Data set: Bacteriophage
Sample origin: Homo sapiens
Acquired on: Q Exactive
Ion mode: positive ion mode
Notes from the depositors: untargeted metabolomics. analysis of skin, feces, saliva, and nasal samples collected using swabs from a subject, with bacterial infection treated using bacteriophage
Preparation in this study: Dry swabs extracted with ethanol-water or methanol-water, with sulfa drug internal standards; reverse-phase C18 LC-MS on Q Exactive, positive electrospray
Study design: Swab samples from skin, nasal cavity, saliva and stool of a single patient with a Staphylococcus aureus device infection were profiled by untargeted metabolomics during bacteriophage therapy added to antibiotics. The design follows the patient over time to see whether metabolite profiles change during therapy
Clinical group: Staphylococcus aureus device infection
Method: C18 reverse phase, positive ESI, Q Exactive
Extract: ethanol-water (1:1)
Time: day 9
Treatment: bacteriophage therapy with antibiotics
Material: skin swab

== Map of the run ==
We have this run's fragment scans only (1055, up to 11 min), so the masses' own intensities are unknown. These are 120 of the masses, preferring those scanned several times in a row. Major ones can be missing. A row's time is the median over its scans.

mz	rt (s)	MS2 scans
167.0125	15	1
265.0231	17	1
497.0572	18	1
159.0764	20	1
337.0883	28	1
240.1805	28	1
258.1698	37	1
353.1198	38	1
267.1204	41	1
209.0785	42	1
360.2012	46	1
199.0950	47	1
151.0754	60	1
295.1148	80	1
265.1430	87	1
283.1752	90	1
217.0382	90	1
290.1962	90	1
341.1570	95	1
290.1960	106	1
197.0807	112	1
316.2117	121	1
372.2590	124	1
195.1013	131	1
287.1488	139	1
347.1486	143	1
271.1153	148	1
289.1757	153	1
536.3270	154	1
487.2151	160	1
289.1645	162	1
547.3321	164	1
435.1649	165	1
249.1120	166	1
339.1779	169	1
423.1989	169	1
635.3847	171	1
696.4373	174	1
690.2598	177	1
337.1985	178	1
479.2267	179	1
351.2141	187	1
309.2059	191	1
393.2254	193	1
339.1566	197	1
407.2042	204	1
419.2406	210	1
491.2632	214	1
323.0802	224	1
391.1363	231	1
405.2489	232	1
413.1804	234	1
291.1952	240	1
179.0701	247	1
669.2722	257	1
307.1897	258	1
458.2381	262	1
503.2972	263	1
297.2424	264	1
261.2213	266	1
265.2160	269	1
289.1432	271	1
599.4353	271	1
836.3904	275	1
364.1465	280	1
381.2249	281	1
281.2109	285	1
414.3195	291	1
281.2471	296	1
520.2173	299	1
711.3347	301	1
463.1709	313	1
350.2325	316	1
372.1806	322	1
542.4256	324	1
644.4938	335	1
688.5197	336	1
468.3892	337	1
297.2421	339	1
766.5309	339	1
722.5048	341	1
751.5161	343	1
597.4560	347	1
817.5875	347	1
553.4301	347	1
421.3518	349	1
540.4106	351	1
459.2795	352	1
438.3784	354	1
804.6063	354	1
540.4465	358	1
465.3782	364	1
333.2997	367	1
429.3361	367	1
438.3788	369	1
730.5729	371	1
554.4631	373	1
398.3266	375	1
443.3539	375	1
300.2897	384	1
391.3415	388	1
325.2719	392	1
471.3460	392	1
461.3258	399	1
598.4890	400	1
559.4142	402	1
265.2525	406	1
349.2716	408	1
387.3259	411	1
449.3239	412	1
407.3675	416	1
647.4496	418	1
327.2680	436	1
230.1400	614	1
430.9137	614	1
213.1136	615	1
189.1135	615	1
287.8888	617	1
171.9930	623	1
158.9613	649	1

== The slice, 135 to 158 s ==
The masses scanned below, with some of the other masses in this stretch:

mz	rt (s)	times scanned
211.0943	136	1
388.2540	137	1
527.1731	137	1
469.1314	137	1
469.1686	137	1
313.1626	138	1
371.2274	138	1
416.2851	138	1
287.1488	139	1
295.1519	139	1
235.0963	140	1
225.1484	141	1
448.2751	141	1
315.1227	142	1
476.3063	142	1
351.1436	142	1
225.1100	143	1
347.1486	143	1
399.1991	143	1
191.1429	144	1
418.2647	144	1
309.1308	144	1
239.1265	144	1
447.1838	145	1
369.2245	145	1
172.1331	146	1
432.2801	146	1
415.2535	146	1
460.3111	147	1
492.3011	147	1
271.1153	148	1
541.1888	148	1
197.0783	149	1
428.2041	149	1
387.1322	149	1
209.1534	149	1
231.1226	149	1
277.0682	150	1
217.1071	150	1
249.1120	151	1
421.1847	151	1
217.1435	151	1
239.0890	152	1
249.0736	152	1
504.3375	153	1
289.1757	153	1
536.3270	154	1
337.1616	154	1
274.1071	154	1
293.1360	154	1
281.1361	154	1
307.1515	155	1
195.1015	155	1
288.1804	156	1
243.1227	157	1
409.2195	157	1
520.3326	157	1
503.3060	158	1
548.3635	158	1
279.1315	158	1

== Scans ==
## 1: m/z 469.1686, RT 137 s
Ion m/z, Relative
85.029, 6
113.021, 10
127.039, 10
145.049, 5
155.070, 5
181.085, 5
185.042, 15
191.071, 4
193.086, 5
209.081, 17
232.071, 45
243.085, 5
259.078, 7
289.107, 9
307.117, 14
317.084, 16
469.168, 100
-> [M+Na]+ of C20H30O11; a weak lead is COc1cc(C=CCO)cc(OC)c1OC(CO)COC1OC(CO)C(O)C(O)C1O or something close to it. Confidence 0.58.
Peak assignments: m/z 469.168 C20H30NaO11+ precursor | m/z 317.084 C11H18NaO9+ | m/z 307.117 C16H19O6+ | m/z 259.078 C9H16NaO7+ | m/z 243.085 C9H16NaO6+ | m/z 232.071 C11H13NaO4+• | m/z 209.081 C11H13O4+ | m/z 193.086 C11H13O3+ | m/z 191.071 C11H11O3+ | m/z 185.042 C6H10NaO5+ | m/z 181.085 C10H13O3+ | m/z 155.070 C8H11O3+ | m/z 145.049 C6H9O4+ | m/z 127.039 C6H7O3+ | m/z 113.021 C3H6NaO3+ | m/z 85.029 C4H5O2+

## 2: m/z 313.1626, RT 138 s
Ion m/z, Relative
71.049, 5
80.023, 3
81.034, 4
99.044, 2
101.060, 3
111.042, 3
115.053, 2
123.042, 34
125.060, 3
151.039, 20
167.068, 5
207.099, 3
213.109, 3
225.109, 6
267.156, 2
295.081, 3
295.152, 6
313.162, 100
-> Ion C14H26NaO6+, likely [M+Na]+ of C14H26O6; structure open. A better scan would help confirm this. Confidence 0.72.
Peak assignments: m/z 313.162 C14H26NaO6+ precursor | m/z 295.152 C14H24NaO5+ | m/z 267.156 C13H24NaO4+ | m/z 225.109 C10H18NaO4+ | m/z 213.109 C9H18NaO4+ | m/z 207.099 C10H16NaO3+ | m/z 167.068 C7H12NaO3+ | m/z 151.039 C8H7O3+ | m/z 125.060 C7H9O2+ | m/z 123.042 C5H8NaO2+ | m/z 115.053 C9H7+ | m/z 111.042 C4H8NaO2+ | m/z 101.060 C5H9O2+ | m/z 99.044 C5H7O2+ | m/z 81.034 C5H5O+ | m/z 71.049 C4H7O+

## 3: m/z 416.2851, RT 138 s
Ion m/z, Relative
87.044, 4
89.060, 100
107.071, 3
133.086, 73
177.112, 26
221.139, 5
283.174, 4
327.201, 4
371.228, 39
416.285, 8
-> Ion C18H42NO9+, likely [M+NH4]+ of C18H38O9; structure open. Confidence 0.84. Class: Organooxygen compounds.
Peak assignments: m/z 416.285 C18H42NO9+ precursor | m/z 371.228 C16H35O9+ | m/z 283.174 C12H27O7+ | m/z 221.139 C10H21O5+ | m/z 177.112 C8H17O4+ | m/z 133.086 C6H13O3+ | m/z 89.060 C4H9O2+
Ranked candidates for C18H38O9 [M+NH4]+: 3,6,9,12,15,18,21,24-octaoxahexacosan-1-ol, CCOCCOCCOCCOCCOCCOCCOCCOCCO 41% | something else 59%

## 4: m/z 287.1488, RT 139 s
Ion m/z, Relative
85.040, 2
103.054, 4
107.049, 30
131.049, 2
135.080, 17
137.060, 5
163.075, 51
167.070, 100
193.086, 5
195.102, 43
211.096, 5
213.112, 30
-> [M+H]+ of C14H22O6; best candidate, uncertain: COc1cc(CCCO)cc(OC)c1OC(CO)CO. Confidence 0.68.
Peak assignments: m/z 213.112 C11H17O4+ | m/z 211.096 C11H15O4+ | m/z 195.102 C11H15O3+ | m/z 193.086 C11H13O3+ | m/z 167.070 C9H11O3+ | m/z 137.060 C8H9O2+ | m/z 135.080 C9H11O+ | m/z 107.049 C7H7O+ | m/z 103.054 C8H7+
Ranked candidates for C14H22O6 [M+H]+: COc1cc(CCCO)cc(OC)c1OC(CO)CO 68% | something else 32%

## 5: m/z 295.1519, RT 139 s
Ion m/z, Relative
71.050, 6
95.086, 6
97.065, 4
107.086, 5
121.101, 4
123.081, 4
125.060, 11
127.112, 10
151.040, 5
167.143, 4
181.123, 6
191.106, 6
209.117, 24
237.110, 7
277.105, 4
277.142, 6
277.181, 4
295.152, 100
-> Ion formula probably C14H24NaO5+. Another ion of the same compound would help confirm this. Confidence 0.89.
Peak assignments: m/z 295.152 C14H24NaO5+ precursor | m/z 237.110 C11H18NaO4+ | m/z 209.117 C12H17O3+ | m/z 191.106 C12H15O2+ | m/z 181.123 C11H17O2+ | m/z 167.143 C11H19O+ | m/z 151.040 C8H7O3+ | m/z 127.112 C8H15O+ | m/z 125.060 C7H9O2+ | m/z 123.081 C8H11O+ | m/z 121.101 C9H13+ | m/z 107.086 C8H11+ | m/z 97.065 C6H9O+ | m/z 95.086 C7H11+ | m/z 71.050 C4H7O+

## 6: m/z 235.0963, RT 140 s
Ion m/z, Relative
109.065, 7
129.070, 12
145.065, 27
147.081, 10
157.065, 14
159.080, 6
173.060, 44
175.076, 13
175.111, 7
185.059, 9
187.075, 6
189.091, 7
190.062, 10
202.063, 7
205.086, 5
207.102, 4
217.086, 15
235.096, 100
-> Ion formula C13H15O4+; adduct and structure open. Confidence 1.00.
Peak assignments: m/z 235.096 C13H15O4+ precursor | m/z 217.086 C13H13O3+ | m/z 207.102 C12H15O3+ | m/z 205.086 C12H13O3+ | m/z 202.063 C12H10O3+• | m/z 190.062 C11H10O3+• | m/z 189.091 C12H13O2+ | m/z 187.075 C12H11O2+ | m/z 185.059 C12H9O2+ | m/z 175.076 C11H11O2+ | m/z 173.060 C11H9O2+ | m/z 159.080 C11H11O+ | m/z 157.065 C11H9O+ | m/z 147.081 C10H11O+ | m/z 145.065 C10H9O+ | m/z 129.070 C10H9+ | m/z 109.065 C7H9O+

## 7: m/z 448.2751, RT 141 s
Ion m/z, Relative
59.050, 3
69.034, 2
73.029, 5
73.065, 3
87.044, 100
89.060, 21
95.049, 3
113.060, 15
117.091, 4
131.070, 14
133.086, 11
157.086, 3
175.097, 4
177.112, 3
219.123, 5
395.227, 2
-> Ion formula probably C18H42NO11+. Confidence 0.66.
Peak assignments: m/z 219.123 C10H19O5+ | m/z 175.097 C8H15O4+ | m/z 133.086 C6H13O3+ | m/z 131.070 C6H11O3+ | m/z 117.091 C6H13O2+ | m/z 113.060 C6H9O2+ | m/z 89.060 C4H9O2+ | m/z 87.044 C4H7O2+ | m/z 73.029 C3H5O2+

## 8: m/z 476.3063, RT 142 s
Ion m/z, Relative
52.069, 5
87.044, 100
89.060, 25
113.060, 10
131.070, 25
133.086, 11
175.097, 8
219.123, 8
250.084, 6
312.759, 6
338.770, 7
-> [M+NH4]+ of C20H42O11, probably decaethylene glycol, OCCOCCOCCOCCOCCOCCOCCOCCOCCOCCO. Confidence 0.71. Class: Organooxygen compounds.
Peak assignments: m/z 219.123 C10H19O5+ | m/z 133.086 C6H13O3+ | m/z 131.070 C6H11O3+ | m/z 113.060 C6H9O2+ | m/z 89.060 C4H9O2+ | m/z 87.044 C4H7O2+
Ranked candidates for C20H42O11 [M+NH4]+: decaethylene glycol, OCCOCCOCCOCCOCCOCCOCCOCCOCCOCCO 71% | COC(COCCOCCOCCOCCOCCOCCOCCOCCO)OC 3% | something else 26%

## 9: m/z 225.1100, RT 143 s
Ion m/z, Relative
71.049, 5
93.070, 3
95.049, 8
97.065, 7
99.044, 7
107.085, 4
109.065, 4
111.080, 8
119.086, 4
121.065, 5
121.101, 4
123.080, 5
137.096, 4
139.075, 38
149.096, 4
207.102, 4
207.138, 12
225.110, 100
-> Ion formula probably C10H18NaO4+. This spectrum alone may not be enough to confirm it. Confidence 0.66.
Peak assignments: m/z 225.110 C10H18NaO4+ precursor | m/z 149.096 C10H13O+ | m/z 139.075 C8H11O2+ | m/z 137.096 C9H13O+ | m/z 123.080 C8H11O+ | m/z 121.101 C9H13+ | m/z 121.065 C8H9O+ | m/z 119.086 C9H11+ | m/z 111.080 C7H11O+ | m/z 109.065 C7H9O+ | m/z 107.085 C8H11+ | m/z 99.044 C5H7O2+ | m/z 97.065 C6H9O+ | m/z 95.049 C6H7O+ | m/z 93.070 C7H9+ | m/z 71.049 C4H7O+

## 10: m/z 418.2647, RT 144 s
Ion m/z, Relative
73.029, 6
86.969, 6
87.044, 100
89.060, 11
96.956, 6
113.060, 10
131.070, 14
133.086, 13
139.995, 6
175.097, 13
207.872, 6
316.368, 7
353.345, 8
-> Ion C17H40NO10+, likely [M+NH4]+ of C17H36O10; structure open. Confidence 0.75.
Peak assignments: m/z 175.097 C8H15O4+ | m/z 133.086 C6H13O3+ | m/z 131.070 C6H11O3+ | m/z 113.060 C6H9O2+ | m/z 89.060 C4H9O2+ | m/z 87.044 C4H7O2+ | m/z 73.029 C3H5O2+
Ranked candidates for C17H36O10 [M+NH4]+: COC(O)COCCOCCOCCOCCOCCOCCOCCO 16% | something else 84%

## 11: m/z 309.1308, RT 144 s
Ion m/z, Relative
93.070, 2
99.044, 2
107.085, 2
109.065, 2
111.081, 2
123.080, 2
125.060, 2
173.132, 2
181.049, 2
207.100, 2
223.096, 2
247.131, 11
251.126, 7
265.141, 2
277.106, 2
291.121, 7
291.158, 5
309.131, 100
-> Ion C14H22NaO6+, likely [M+Na]+ of C14H22O6; structure open. Confidence 0.98.
Peak assignments: m/z 309.131 C14H22NaO6+ precursor | m/z 291.121 C14H20NaO5+ | m/z 277.106 C13H18NaO5+ | m/z 265.141 C13H22NaO4+ | m/z 251.126 C12H20NaO4+ | m/z 247.131 C13H20NaO3+ | m/z 223.096 C12H15O4+ | m/z 181.049 C9H9O4+ | m/z 173.132 C13H17+ | m/z 125.060 C7H9O2+ | m/z 123.080 C8H11O+ | m/z 111.081 C7H11O+ | m/z 109.065 C7H9O+ | m/z 107.085 C8H11+ | m/z 99.044 C5H7O2+ | m/z 93.070 C7H9+

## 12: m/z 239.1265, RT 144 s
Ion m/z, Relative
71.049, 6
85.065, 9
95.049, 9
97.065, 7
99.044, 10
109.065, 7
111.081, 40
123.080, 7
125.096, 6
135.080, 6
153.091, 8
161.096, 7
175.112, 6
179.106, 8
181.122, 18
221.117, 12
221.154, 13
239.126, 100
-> Neutral losses: C2H4O2 to 179.106. Low-mass fragments fit 135.080 C9H11O+, 125.096 C8H13O+, 123.080 C8H11O+, 111.081 C7H11O+, 109.065 C7H9O+, 99.044 C5H7O2+, 97.065 C6H9O+, 95.049 C6H7O+, 85.065 C5H9O+, 71.049 C4H7O+.

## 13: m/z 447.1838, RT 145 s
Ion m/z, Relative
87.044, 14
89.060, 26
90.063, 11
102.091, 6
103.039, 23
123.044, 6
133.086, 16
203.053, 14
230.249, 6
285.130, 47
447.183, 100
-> Ion C18H32NaO11+, likely [M+Na]+ of C18H32O11; structure open. Confidence 0.87.
Peak assignments: m/z 447.183 C18H32NaO11+ precursor | m/z 285.130 C12H22NaO6+ | m/z 203.053 C6H12NaO6+ | m/z 133.086 C6H13O3+ | m/z 123.044 C7H7O2+ | m/z 103.039 C4H7O3+ | m/z 89.060 C4H9O2+ | m/z 87.044 C4H7O2+

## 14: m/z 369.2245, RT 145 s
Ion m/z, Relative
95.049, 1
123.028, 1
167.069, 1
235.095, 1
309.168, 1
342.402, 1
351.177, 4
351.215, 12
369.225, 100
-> Ion C18H34NaO6+, likely [M+Na]+ of C18H34O6; structure open. Confidence 0.97.
Peak assignments: m/z 369.225 C18H34NaO6+ precursor | m/z 351.215 C18H32NaO5+ | m/z 309.168 C15H26NaO5+ | m/z 95.049 C6H7O+
Ranked candidates for C18H34O6 [M+Na]+: Phloionic acid, O=C(O)CCCCCCCC(O)C(O)CCCCCCCC(=O)O 14% | 13-(2,3-dihydroxycyclopentyl)-6,7-dihydroxytridecanoic acid, O=C(O)CCCCC(O)C(O)CCCCCCC1CCC(O)C1O 3% | something else 83%

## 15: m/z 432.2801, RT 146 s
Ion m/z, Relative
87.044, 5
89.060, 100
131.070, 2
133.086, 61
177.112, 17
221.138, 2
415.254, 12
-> [M+NH4]+ of C18H38O10, probably Nonaethylene glycol, OCCOCCOCCOCCOCCOCCOCCOCCOCCO. Confidence 0.88. Class: Organooxygen compounds.
Peak assignments: m/z 415.254 C18H39O10+ | m/z 177.112 C8H17O4+ | m/z 133.086 C6H13O3+ | m/z 89.060 C4H9O2+ | m/z 87.044 C4H7O2+
Ranked candidates for C18H38O10 [M+NH4]+: Nonaethylene glycol, OCCOCCOCCOCCOCCOCCOCCOCCOCCO 88% | something else 12%

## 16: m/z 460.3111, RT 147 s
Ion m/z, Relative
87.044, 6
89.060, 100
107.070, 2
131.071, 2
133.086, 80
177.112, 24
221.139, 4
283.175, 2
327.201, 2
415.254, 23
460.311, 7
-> [M+NH4]+ of C20H42O10; best candidate, uncertain: PEG-10EO, CCOCCOCCOCCOCCOCCOCCOCCOCCOCCO. Confidence 0.55.
Peak assignments: m/z 460.311 C20H46NO10+ precursor | m/z 415.254 C18H39O10+ | m/z 177.112 C8H17O4+ | m/z 133.086 C6H13O3+ | m/z 89.060 C4H9O2+ | m/z 87.044 C4H7O2+
Ranked candidates for C20H42O10 [M+NH4]+: PEG-10EO, CCOCCOCCOCCOCCOCCOCCOCCOCCOCCO 55% | something else 45%

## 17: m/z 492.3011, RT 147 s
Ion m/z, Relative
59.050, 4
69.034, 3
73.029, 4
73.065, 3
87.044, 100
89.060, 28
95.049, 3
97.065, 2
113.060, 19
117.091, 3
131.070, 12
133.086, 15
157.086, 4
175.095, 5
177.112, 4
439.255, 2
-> [M+NH4]+ of C20H42O12; a weak lead is OCCOCCOCCOCCOCCOOCCOCCOCCOCCOCCO or something close to it. Confidence 0.52. Class: Organooxygen compounds.
Peak assignments: m/z 157.086 C8H13O3+ | m/z 133.086 C6H13O3+ | m/z 131.070 C6H11O3+ | m/z 113.060 C6H9O2+ | m/z 89.060 C4H9O2+ | m/z 87.044 C4H7O2+ | m/z 73.029 C3H5O2+
Ranked candidates for C20H42O12 [M+NH4]+: OCCOCCOCCOCCOCCOOCCOCCOCCOCCOCCO 20% | something else 80%

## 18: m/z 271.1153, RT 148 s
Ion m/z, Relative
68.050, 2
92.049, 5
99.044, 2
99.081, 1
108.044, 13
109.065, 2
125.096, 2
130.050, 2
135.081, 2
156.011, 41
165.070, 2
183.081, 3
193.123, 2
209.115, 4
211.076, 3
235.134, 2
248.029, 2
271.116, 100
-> Low-mass fragments fit 108.044 C6H6NO+, 92.049 C6H6N+.

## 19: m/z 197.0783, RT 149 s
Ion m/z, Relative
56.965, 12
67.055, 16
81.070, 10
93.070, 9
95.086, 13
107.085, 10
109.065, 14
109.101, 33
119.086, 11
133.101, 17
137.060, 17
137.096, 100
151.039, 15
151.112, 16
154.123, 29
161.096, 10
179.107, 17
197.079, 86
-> Ion formula probably C8H14NaO4+.

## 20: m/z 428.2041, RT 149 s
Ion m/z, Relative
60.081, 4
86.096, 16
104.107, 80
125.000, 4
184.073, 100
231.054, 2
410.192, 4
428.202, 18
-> Likely the lipid LPC 9:1;O2 (C17H34NO9P, [M+H]+). Confidence 0.78.
Peak assignments: m/z 428.202 C17H35NO9P+ precursor | m/z 184.073 C5H15NO4P+ | m/z 125.000 C2H6O4P+ | m/z 104.107 C5H14NO+ | m/z 86.096 C5H12N+

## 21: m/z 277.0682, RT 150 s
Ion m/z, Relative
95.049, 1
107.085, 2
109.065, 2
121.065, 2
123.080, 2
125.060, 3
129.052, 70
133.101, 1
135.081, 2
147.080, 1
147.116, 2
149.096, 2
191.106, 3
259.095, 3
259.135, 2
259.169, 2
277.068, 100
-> Ion C12H14NaO6+, likely [M+Na]+ of C12H14O6; structure open. Confidence 0.98. Class: Benzene and substituted derivatives.
Peak assignments: m/z 277.068 C12H14NaO6+ precursor | m/z 129.052 C4H10NaO3+ | m/z 125.060 C7H9O2+

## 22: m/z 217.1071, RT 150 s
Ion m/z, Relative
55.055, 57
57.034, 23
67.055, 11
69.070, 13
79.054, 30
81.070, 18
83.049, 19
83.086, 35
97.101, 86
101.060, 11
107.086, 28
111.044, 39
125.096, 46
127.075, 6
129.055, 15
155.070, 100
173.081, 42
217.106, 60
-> Ion formula probably C10H17O5+. Confidence 0.76.
Peak assignments: m/z 217.106 C10H17O5+ precursor | m/z 173.081 C8H13O4+ | m/z 155.070 C8H11O3+ | m/z 129.055 C6H9O3+ | m/z 127.075 C7H11O2+ | m/z 125.096 C8H13O+ | m/z 111.044 C6H7O2+ | m/z 107.086 C8H11+ | m/z 101.060 C5H9O2+ | m/z 97.101 C7H13+ | m/z 83.086 C6H11+ | m/z 83.049 C5H7O+ | m/z 81.070 C6H9+ | m/z 79.054 C6H7+ | m/z 69.070 C5H9+ | m/z 67.055 C5H7+ | m/z 57.034 C3H5O+ | m/z 55.055 C4H7+
Ranked candidates: Lactone G (AA-DEG), O=C1CCCCC(=O)OCCOCCO1 as [M+H]+ 9% | bis(2-hydroxyethyl) hexanedioate, O=C(CCCCC(=O)OCCO)OCCO as [M+H-H2O]+ 4% | something else 87%

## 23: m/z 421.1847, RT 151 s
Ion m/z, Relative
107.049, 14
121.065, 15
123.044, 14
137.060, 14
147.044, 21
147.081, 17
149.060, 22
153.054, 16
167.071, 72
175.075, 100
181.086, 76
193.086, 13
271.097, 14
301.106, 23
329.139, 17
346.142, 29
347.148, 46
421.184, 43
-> Ion C22H29O8+, likely [M+H]+ of C22H28O8; structure open. Confidence 0.83.
Peak assignments: m/z 421.184 C22H29O8+ precursor | m/z 347.148 C19H23O6+ | m/z 346.142 C19H22O6+• | m/z 329.139 C19H21O5+ | m/z 301.106 C17H17O5+ | m/z 271.097 C16H15O4+ | m/z 193.086 C11H13O3+ | m/z 181.086 C10H13O3+ | m/z 175.075 C11H11O2+ | m/z 167.071 C9H11O3+ | m/z 153.054 C8H9O3+ | m/z 149.060 C9H9O2+ | m/z 147.081 C10H11O+ | m/z 147.044 C9H7O2+ | m/z 137.060 C8H9O2+ | m/z 123.044 C7H7O2+ | m/z 121.065 C8H9O+ | m/z 107.049 C7H7O+

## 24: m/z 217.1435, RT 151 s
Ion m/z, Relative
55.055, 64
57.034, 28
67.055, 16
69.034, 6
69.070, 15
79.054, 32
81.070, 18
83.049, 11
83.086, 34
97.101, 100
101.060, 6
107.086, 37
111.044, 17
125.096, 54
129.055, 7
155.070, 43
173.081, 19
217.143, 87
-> Tentatively the lipid MG 8:0;O (C11H22O5, [M+H-H2O]+). Confidence 0.78.
Peak assignments: m/z 217.143 C11H21O4+ precursor | m/z 173.081 C8H13O4+ | m/z 155.070 C8H11O3+ | m/z 129.055 C6H9O3+ | m/z 125.096 C8H13O+ | m/z 111.044 C6H7O2+ | m/z 107.086 C8H11+ | m/z 101.060 C5H9O2+ | m/z 97.101 C7H13+ | m/z 83.086 C6H11+ | m/z 83.049 C5H7O+ | m/z 81.070 C6H9+ | m/z 79.054 C6H7+ | m/z 69.070 C5H9+ | m/z 69.034 C4H5O+ | m/z 67.055 C5H7+ | m/z 57.034 C3H5O+ | m/z 55.055 C4H7+

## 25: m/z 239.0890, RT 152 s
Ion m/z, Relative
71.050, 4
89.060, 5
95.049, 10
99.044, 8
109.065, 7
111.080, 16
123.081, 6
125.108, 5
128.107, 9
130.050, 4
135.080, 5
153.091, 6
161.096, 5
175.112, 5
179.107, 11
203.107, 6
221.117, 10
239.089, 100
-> Ion formula probably C10H16NaO5+. A better scan would help confirm this. Confidence 0.72.
Peak assignments: m/z 239.089 C10H16NaO5+ precursor | m/z 153.091 C9H13O2+ | m/z 135.080 C9H11O+ | m/z 123.081 C8H11O+ | m/z 111.080 C7H11O+ | m/z 109.065 C7H9O+ | m/z 99.044 C5H7O2+ | m/z 95.049 C6H7O+ | m/z 89.060 C4H9O2+ | m/z 71.050 C4H7O+

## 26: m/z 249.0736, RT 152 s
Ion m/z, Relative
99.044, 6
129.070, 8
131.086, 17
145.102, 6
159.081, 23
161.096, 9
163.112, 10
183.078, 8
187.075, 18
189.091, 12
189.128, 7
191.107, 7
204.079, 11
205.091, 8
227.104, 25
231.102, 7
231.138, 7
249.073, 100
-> Low-mass fragments fit 99.044 C5H7O2+.

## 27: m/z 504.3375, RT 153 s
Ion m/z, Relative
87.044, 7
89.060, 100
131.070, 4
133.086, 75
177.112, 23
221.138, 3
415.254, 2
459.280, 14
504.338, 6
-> [M+NH4]+ of C22H46O11; best candidate, uncertain: CCOCCOCCOCCOCCOCCOCCOCCOCCOCCOCCO. Confidence 0.64.
Peak assignments: m/z 504.338 C22H50NO11+ precursor | m/z 459.280 C20H43O11+ | m/z 177.112 C8H17O4+ | m/z 133.086 C6H13O3+ | m/z 89.060 C4H9O2+ | m/z 87.044 C4H7O2+
Ranked candidates for C22H46O11 [M+NH4]+: CCOCCOCCOCCOCCOCCOCCOCCOCCOCCOCCO 64% | OCCOCCOCCOCCOCCCCOCCOCCOCCOCCOCCO 3% | something else 33%

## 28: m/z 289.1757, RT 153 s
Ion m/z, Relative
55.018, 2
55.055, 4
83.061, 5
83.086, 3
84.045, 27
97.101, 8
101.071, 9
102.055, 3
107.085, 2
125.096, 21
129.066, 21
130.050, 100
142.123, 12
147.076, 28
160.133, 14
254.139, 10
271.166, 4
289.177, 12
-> Ion C13H25N2O5+, likely [M+H]+ of C13H24N2O5; structure open. Confidence 1.00. Class: Carboxylic acids and derivatives.
Peak assignments: m/z 289.177 C13H25N2O5+ precursor | m/z 271.166 C13H23N2O4+ | m/z 254.139 C13H20NO4+ | m/z 160.133 C8H18NO2+ | m/z 147.076 C5H11N2O3+ | m/z 142.123 C8H16NO+ | m/z 130.050 C5H8NO3+ | m/z 129.066 C5H9N2O2+ | m/z 125.096 C8H13O+ | m/z 101.071 C4H9N2O+ | m/z 97.101 C7H13+ | m/z 84.045 C4H6NO+ | m/z 83.061 C4H7N2+ | m/z 55.055 C4H7+
Ranked candidates for C13H24N2O5 [M+H]+: 5-amino-2-(3-hydroxyoctanoylamino)-5-oxopentanoic acid, CCCCCC(O)CC(=O)NC(CCC(N)=O)C(=O)O (in silico) 20% | something else 80%

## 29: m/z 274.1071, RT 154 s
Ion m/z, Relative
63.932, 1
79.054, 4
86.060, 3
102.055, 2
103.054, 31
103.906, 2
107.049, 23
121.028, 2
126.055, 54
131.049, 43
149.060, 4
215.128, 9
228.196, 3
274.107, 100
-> Ion formula C15H16NO4+; adduct and structure open. Confidence 1.00.
Peak assignments: m/z 274.107 C15H16NO4+ precursor | m/z 149.060 C9H9O2+ | m/z 131.049 C9H7O+ | m/z 126.055 C6H8NO2+ | m/z 107.049 C7H7O+ | m/z 103.054 C8H7+ | m/z 102.055 C4H8NO2+ | m/z 86.060 C4H8NO+ | m/z 79.054 C6H7+
Ranked candidates for C15H15NO4 [M+H]+: Cc1cc(O)cc(=O)n1C(Cc1ccccc1)C(=O)O 18% | Cc1c(O)c(=O)ccn1C(Cc1ccccc1)C(=O)O 16% | something else 66%

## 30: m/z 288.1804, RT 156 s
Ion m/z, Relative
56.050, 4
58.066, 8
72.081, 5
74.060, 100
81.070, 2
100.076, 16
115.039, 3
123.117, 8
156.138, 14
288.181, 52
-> Ion C14H26NO5+, likely [M+H]+ of C14H25NO5; structure open. Confidence 0.99.
Peak assignments: m/z 288.181 C14H26NO5+ precursor | m/z 156.138 C9H18NO+ | m/z 123.117 C9H15+ | m/z 100.076 C5H10NO+ | m/z 74.060 C3H8NO+ | m/z 72.081 C4H10N+ | m/z 58.066 C3H8N+
Ranked candidates for C14H25NO5 [M+H]+: COC(=O)CCC(=O)OC1CC(C)(C)N(O)C(C)(C)C1 16% | CC1(C)CC(OC(=O)CCCC(=O)O)CC(C)(C)N1O (in silico) 11% | CC(CC(=O)O)C(=O)OC1CC(C)(C)N(O)C(C)(C)C1 4% | something else 69%

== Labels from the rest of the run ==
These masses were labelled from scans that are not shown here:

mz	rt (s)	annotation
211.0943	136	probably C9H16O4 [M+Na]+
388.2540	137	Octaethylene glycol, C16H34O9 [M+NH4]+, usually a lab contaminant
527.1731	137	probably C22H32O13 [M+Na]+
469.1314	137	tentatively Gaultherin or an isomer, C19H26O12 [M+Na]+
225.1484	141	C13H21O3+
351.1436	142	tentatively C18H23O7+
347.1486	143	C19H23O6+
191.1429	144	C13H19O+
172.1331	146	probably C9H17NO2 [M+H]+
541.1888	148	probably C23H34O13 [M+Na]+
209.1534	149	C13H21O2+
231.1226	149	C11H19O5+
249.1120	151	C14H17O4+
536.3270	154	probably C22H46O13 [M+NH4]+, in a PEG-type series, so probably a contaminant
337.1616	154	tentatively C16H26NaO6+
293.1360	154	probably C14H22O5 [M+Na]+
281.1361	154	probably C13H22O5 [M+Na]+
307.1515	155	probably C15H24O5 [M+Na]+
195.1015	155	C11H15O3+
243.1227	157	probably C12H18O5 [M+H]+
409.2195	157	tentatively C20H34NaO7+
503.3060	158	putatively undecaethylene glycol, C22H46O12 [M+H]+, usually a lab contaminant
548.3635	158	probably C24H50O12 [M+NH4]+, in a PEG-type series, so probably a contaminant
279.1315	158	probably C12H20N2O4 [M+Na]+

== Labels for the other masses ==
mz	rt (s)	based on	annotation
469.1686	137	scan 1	tentatively COc1cc(C=CCO)cc(OC)c1OC(CO)COC1OC(CO)C(O)C(O)C1O or an isomer, C20H30O11 [M+Na]+
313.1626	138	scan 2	probably C14H26O6 [M+Na]+
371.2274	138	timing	probably [M+H]+ of the molecule that gives 388.2540 (Octaethylene glycol), usually a lab contaminant
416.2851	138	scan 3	probably C18H38O9 [M+NH4]+, in a PEG-type series, so probably a contaminant
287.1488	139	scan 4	tentatively COc1cc(CCCO)cc(OC)c1OC(CO)CO, C14H22O6 [M+H]+
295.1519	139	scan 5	tentatively C14H24NaO5+
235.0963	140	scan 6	C13H15O4+
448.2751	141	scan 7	tentatively C18H42NO11+, in a PEG-type series, so probably a contaminant
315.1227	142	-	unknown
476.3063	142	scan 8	likely decaethylene glycol, C20H42O11 [M+NH4]+, usually a lab contaminant
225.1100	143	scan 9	tentatively C10H18NaO4+
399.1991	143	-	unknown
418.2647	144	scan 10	probably C17H36O10 [M+NH4]+
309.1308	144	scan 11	probably C14H22O6 [M+Na]+
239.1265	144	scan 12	unknown
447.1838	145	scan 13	probably C18H32O11 [M+Na]+
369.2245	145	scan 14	probably C18H34O6 [M+Na]+
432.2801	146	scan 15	likely Nonaethylene glycol, C18H38O10 [M+NH4]+, usually a lab contaminant
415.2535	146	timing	probably [M+H]+ of the molecule that gives 432.2801 (likely Nonaethylene glycol), usually a lab contaminant
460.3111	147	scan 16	tentatively PEG-10EO, C20H42O10 [M+NH4]+, usually a lab contaminant
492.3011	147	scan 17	tentatively OCCOCCOCCOCCOCCOOCCOCCOCCOCCOCCO or an isomer, C20H42O12 [M+NH4]+, usually a lab contaminant
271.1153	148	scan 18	unknown
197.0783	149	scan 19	tentatively C8H14NaO4+
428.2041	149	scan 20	likely LPC 9:1;O2, C17H34NO9P [M+H]+
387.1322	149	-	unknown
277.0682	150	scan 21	probably C12H14O6 [M+Na]+
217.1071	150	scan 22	tentatively C10H17O5+
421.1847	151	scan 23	probably C22H28O8 [M+H]+
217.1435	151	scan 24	tentatively MG 8:0;O, C11H22O5 [M+H-H2O]+
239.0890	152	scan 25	tentatively C10H16NaO5+
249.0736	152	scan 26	unknown
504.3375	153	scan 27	tentatively CCOCCOCCOCCOCCOCCOCCOCCOCCOCCOCCO, C22H46O11 [M+NH4]+, usually a lab contaminant
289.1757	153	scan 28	probably C13H24N2O5 [M+H]+
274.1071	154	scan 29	C15H16NO4+
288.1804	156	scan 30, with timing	probably [M+NH4]+ of the molecule that gives 293.1360 (C14H22O5)
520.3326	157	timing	probably [M+NH4]+ of the molecule that gives 503.3060 (putatively undecaethylene glycol), usually a lab contaminant

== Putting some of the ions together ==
- At 137 s, 2 masses probably come from one molecule, Octaethylene glycol (C16H34O9), usually a lab contaminant: 388.2540 [M+NH4]+ and 371.2274 [M+H]+.
- At 146 s, 2 masses probably come from one molecule, likely Nonaethylene glycol (C18H38O10), usually a lab contaminant: 432.2801 [M+NH4]+ and 415.2535 [M+H]+.
- At 154 s, 2 masses probably come from one molecule, C14H22O5: 293.1360 [M+Na]+ and 288.1804 [M+NH4]+.
- At 158 s, 2 masses probably come from one molecule, putatively undecaethylene glycol (C22H46O12), usually a lab contaminant: 503.3060 [M+H]+ and 520.3326 [M+NH4]+.